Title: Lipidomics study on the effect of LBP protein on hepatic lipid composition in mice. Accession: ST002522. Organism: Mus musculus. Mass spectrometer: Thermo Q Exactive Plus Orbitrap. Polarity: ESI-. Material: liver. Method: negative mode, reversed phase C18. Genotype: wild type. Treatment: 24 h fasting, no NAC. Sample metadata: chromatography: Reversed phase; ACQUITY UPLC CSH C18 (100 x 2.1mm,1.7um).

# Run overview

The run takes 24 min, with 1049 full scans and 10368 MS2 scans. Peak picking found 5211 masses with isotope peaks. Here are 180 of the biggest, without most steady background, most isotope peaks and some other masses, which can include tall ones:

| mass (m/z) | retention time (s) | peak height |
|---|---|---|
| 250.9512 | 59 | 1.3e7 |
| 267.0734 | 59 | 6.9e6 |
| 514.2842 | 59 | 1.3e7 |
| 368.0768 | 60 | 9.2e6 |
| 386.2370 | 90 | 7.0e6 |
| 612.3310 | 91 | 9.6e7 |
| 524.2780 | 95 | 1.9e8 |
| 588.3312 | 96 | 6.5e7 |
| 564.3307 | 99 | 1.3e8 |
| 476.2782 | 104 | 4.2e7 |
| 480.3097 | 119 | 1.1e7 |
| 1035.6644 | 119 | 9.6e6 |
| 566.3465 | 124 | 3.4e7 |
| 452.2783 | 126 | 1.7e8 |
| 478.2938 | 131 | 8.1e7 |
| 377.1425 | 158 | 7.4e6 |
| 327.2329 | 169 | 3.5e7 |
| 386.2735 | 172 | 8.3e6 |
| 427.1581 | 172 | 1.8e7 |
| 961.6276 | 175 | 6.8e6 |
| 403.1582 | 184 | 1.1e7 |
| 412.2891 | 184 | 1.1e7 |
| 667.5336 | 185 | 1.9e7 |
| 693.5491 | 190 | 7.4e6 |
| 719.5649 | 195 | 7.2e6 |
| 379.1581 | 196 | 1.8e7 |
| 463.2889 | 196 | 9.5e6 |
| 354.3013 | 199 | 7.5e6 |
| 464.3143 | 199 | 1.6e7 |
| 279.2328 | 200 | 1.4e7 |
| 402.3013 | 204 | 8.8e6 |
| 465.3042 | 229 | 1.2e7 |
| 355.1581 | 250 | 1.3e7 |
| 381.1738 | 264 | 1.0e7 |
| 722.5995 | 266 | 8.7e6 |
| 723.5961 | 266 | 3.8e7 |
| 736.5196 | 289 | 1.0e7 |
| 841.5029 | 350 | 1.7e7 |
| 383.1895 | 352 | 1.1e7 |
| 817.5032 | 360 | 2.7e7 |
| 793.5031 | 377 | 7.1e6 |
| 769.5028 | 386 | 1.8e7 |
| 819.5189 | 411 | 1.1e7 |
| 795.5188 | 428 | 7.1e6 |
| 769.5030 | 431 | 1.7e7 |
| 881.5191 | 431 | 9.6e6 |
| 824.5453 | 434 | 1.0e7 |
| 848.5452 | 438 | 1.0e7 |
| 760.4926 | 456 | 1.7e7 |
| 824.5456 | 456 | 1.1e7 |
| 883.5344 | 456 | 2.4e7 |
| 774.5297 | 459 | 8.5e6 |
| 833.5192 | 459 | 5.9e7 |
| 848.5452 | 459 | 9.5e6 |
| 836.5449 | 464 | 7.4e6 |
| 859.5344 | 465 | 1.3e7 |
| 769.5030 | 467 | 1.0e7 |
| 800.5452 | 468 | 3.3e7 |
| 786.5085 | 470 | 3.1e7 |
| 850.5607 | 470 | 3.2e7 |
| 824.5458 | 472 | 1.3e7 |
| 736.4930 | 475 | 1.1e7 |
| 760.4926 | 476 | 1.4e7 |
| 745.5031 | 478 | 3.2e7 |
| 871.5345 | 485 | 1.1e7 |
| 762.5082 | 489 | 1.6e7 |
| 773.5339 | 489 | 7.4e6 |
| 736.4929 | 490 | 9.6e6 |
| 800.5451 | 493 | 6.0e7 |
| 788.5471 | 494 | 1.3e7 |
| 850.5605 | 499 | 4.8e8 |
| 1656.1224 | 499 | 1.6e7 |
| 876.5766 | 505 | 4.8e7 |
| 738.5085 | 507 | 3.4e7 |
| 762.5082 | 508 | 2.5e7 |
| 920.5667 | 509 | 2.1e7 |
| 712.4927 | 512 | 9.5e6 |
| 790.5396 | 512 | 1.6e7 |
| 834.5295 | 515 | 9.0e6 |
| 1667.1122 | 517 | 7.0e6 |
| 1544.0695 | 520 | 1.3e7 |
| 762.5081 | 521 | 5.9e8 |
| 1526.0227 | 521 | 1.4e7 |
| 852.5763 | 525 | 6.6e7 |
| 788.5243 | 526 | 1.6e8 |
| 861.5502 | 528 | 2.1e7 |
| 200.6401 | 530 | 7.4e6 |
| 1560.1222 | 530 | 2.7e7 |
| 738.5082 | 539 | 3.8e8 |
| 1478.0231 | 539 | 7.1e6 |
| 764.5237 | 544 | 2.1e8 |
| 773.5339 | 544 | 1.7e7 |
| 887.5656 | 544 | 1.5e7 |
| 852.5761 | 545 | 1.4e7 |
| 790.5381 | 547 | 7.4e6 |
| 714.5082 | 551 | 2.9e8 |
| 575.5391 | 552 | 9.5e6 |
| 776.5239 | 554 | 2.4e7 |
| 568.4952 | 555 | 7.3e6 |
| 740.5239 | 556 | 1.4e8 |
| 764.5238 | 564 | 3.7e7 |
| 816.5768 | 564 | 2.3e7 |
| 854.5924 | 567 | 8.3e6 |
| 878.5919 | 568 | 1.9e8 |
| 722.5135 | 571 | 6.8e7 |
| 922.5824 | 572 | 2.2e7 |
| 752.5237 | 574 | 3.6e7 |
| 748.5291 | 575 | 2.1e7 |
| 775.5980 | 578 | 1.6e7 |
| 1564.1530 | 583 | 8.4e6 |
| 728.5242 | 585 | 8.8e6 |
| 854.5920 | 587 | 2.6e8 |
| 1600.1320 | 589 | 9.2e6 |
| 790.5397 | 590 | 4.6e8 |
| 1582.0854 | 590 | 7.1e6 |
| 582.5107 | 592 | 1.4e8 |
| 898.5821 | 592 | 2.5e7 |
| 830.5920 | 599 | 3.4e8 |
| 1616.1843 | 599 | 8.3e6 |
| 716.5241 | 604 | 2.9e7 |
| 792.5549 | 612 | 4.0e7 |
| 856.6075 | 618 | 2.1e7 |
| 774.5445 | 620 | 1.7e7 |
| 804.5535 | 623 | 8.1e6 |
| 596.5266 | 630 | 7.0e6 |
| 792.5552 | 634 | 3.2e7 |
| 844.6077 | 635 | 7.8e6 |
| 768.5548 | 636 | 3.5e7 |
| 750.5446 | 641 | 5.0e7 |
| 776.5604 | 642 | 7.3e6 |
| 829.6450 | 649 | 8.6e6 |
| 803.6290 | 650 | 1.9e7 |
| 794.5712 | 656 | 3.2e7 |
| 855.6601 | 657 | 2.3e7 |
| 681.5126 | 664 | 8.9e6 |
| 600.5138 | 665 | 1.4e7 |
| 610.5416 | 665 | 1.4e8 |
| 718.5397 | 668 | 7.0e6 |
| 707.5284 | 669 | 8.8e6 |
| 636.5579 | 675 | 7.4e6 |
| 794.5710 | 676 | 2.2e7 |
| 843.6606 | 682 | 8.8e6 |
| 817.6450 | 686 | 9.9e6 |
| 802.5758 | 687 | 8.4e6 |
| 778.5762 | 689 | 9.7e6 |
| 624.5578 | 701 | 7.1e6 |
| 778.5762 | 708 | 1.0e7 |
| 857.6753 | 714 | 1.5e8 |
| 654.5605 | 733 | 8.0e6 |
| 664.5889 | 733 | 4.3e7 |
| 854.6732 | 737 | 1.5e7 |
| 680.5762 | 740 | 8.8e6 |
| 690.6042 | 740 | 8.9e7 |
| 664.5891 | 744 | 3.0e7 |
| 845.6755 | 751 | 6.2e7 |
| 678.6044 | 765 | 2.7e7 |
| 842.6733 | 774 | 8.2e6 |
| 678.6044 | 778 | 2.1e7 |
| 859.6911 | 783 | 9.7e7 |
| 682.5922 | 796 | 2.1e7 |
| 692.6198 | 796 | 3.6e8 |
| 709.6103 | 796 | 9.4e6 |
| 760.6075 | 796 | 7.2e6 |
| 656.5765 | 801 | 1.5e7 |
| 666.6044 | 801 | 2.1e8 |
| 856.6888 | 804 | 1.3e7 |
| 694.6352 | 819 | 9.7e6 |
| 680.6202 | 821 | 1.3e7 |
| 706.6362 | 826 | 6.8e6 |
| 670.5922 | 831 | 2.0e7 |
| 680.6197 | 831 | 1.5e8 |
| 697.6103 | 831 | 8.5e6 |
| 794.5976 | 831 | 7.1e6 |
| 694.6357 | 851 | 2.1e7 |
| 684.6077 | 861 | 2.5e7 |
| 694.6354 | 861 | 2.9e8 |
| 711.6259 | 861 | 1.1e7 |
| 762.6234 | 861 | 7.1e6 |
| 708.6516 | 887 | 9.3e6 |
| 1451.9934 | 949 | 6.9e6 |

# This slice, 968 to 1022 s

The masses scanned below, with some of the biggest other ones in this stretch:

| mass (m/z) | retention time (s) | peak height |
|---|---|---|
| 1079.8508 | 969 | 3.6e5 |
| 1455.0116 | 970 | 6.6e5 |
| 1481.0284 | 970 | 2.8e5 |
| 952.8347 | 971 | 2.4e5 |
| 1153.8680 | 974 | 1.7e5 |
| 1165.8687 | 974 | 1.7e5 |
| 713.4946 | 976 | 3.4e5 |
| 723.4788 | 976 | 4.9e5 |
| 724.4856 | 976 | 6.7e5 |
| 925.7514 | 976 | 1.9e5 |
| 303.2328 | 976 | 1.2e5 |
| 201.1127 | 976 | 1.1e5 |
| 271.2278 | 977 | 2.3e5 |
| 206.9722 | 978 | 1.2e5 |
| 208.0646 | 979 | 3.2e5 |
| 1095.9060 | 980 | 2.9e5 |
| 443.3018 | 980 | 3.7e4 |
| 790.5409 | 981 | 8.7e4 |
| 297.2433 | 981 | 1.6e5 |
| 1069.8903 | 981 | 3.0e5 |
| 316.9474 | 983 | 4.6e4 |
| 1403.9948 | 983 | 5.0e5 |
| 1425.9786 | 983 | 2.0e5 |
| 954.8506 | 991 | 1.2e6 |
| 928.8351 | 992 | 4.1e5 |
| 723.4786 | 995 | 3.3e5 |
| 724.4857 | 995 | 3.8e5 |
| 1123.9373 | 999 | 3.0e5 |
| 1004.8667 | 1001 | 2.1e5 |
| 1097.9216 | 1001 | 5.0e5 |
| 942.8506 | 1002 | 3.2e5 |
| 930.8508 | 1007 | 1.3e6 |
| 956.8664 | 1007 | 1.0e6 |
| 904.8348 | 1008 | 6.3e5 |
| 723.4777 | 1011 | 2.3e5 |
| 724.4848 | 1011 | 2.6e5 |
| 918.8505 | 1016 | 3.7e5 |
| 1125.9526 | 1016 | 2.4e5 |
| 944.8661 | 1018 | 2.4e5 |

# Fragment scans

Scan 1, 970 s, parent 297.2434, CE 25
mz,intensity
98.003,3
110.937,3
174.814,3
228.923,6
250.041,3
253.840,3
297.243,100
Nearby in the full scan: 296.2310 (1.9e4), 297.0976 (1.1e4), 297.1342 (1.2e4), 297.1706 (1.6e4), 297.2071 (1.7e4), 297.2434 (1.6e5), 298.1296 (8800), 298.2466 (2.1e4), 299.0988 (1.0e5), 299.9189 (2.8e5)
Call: Tentative composition C18H33O3-. A better scan would help confirm this.

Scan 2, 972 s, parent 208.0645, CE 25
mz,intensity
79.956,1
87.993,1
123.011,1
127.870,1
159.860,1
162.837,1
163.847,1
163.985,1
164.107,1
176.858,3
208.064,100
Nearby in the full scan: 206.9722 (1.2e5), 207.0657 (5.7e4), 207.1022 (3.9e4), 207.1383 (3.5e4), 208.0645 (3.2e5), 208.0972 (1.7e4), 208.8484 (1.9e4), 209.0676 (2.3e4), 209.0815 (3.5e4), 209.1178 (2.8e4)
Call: Reads as inorganic or metal-containing ion. A better scan would help confirm this.

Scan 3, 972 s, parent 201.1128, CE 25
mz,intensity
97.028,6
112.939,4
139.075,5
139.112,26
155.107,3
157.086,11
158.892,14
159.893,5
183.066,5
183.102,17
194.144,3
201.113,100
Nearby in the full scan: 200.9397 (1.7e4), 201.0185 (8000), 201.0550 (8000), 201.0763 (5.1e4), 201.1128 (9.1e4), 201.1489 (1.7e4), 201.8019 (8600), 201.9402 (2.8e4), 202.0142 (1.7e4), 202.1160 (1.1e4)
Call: Ion formula C10H17O4-; adduct and structure open.
Peak formulas, by exact mass: 201.113 = C10H17O4- (precursor) | 183.102 = C10H15O3- | 157.086 = C8H13O3- | 155.107 = C9H15O2- | 139.112 = C9H15O-

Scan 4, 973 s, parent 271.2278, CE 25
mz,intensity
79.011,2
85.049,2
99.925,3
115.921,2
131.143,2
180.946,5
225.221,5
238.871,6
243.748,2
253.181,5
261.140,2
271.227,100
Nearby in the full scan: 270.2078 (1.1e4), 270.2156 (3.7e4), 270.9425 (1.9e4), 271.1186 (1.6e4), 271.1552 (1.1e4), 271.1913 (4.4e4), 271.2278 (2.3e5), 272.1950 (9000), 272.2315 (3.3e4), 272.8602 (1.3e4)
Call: Tentative composition C16H31O3-.

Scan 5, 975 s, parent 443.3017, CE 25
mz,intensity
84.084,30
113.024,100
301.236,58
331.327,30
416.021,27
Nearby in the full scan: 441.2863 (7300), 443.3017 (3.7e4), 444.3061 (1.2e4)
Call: Tentative composition C24H43O7-.

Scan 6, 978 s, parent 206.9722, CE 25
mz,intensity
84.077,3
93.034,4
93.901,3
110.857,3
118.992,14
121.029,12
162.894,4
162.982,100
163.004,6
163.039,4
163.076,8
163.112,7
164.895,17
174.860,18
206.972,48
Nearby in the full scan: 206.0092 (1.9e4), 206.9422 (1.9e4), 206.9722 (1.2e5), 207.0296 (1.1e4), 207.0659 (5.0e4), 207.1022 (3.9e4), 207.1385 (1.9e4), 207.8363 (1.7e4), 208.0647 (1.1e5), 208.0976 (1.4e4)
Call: Reads as inorganic or metal-containing ion. A better scan would help confirm this. The spectrum may be mixed.

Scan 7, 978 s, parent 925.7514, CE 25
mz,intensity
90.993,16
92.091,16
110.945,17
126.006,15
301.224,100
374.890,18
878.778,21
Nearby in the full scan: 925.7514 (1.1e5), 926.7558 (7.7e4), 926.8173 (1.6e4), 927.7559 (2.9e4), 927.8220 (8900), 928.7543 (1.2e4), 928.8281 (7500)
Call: Tentative composition C58H101O8-. Much of the strong signal is not assigned to this ion.

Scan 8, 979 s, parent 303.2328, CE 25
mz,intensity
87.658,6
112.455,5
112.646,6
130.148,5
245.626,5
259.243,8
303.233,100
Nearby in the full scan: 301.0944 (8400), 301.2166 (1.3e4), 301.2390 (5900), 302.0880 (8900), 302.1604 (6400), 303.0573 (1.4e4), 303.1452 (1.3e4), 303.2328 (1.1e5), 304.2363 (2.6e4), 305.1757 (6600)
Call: Ion formula C20H31O2-; adduct and structure open. A better scan would help confirm this.

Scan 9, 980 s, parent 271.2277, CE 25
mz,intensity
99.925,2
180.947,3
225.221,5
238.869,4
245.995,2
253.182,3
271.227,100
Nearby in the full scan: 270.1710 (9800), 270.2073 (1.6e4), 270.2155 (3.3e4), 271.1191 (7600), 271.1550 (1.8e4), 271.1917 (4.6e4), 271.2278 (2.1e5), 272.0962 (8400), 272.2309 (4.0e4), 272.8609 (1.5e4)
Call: Tentative composition C16H31O3-.

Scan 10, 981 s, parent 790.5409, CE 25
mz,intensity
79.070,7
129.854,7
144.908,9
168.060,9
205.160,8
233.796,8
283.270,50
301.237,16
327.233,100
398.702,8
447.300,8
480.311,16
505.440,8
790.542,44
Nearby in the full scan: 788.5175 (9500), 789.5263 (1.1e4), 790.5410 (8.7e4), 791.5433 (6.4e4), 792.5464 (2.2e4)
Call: Likely formula C45H78NO8P ([M-H]-, ion C45H77NO8P-).
Peak formulas, by exact mass: 790.542 = C45H77NO8P- (precursor) | 480.311 = C30H42NO4- | 327.233 = C22H31O2- | 301.237 = C17H33O4- | 205.160 = C14H21O-

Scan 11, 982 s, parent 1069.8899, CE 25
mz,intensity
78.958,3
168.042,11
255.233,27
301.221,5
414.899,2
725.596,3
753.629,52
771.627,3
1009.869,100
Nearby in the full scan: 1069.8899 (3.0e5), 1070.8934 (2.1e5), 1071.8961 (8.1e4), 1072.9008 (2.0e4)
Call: Tentative composition C62H122N2O9P-.
Chance of each structure for C61H122N2O7P [M+HCOO]-: CCCCCCCCCCCCCC=CC(OC(=O)CCCCCCCCCCCCCCC)C(COP(=O)(O)OCC[N+](C)(C)C)NC(=O)CCCCCCCCCCCCCCCCCCCCC 7% | CCCCCCCCCCCC=CC(OC(=O)CCCCCCCCCCCCCCC)C(COP(=O)(O)OCC[N+](C)(C)C)NC(=O)CCCCCCCCCCCCCCCCCCCCCCC 5% | not listed 88%
Peak formulas, by exact mass: 1009.869 = C60H118N2O7P- | 753.629 = C44H86N2O5P- | 255.233 = C16H31O2- | 168.042 = C4H11NO4P-

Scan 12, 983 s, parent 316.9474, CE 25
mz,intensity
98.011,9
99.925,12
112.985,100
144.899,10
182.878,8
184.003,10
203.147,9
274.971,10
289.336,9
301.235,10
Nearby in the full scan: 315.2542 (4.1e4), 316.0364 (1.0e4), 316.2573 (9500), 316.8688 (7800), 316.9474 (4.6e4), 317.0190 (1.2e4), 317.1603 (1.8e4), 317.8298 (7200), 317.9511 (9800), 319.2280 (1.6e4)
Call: Reads as inorganic or metal-containing ion. A better scan would help confirm this.

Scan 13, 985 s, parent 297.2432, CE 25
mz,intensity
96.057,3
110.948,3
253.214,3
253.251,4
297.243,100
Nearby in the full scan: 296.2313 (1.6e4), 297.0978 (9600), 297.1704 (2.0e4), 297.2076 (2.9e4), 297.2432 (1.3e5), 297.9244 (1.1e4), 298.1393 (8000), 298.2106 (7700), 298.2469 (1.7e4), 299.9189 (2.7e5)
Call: Tentative composition C18H33O3-. A better scan would help confirm this.

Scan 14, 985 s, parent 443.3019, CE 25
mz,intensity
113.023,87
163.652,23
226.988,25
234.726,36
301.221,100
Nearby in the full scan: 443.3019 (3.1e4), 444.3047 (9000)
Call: Tentative composition C24H43O7-. A better scan would help confirm this.

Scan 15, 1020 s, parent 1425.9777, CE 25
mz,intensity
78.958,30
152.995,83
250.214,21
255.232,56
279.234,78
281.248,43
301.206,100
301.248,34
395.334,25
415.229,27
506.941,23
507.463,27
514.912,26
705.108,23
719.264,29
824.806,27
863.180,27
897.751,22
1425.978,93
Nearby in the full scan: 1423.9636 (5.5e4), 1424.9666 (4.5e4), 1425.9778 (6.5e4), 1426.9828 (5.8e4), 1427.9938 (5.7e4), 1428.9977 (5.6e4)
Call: A weak lead: CL 68:2, C77H146O17P2, [M+Na-2H]-. This ion alone may not settle the call.
Peak formulas, by exact mass: 1425.978 = C77H144NaO17P2- (precursor) | 281.248 = C18H33O2- | 279.234 = C18H31O2- | 255.232 = C16H31O2- | 78.958 = O3P-

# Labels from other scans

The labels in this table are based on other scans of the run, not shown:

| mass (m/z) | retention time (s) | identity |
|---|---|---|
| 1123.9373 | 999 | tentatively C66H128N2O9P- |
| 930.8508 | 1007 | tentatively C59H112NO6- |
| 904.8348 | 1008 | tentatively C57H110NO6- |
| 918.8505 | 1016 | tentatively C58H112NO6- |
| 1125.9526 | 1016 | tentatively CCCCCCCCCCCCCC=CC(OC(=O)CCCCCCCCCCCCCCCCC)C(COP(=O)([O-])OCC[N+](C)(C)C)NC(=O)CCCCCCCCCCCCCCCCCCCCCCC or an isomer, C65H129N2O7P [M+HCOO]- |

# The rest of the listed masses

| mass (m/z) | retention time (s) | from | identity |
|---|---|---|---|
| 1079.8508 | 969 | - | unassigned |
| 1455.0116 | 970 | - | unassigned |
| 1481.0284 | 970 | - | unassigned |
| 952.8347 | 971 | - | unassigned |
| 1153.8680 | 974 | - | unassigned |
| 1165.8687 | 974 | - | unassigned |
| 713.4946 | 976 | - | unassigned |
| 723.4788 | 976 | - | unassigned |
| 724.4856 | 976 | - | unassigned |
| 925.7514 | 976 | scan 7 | tentatively C58H101O8- (the spectrum may be mixed) |
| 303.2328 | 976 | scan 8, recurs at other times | probably C20H31O2- (perhaps background, or a peak's tail) |
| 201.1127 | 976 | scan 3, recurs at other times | C10H17O4- (perhaps background, or a peak's tail) |
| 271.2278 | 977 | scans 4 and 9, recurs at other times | tentatively C16H31O3- (perhaps background, or a peak's tail) |
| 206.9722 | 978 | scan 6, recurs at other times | probably an inorganic or metal-containing ion (perhaps background, or a peak's tail) |
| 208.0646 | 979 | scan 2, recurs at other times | probably an inorganic or metal-containing ion (perhaps background, or a peak's tail) |
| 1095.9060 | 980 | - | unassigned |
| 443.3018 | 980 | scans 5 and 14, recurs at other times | tentatively C24H43O7- (perhaps background, or a peak's tail) |
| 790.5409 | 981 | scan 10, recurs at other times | probably C45H78NO8P [M-H]- (perhaps background, or a peak's tail) |
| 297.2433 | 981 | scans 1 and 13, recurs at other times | tentatively C18H33O3- (perhaps background, or a peak's tail) |
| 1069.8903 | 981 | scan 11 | tentatively C62H122N2O9P- |
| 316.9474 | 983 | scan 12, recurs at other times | probably an inorganic or metal-containing ion (perhaps background, or a peak's tail) |
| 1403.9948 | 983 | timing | probably [M-H]- of the molecule that gives 1425.9786 (tentatively CL 68:2) |
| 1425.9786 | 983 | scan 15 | tentatively CL 68:2, C77H146O17P2 [M+Na-2H]- |
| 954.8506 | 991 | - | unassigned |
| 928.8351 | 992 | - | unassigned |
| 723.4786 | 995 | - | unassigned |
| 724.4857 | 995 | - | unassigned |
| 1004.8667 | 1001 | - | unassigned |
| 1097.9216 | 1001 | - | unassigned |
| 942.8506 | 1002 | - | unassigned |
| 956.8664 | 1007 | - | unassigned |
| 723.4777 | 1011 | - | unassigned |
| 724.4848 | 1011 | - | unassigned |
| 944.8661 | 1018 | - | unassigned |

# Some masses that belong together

- At 983 s, 2 masses probably come from one molecule, tentatively CL 68:2 (C77H146O17P2): 1425.9786 [M+Na-2H]- and 1403.9948 [M-H]-.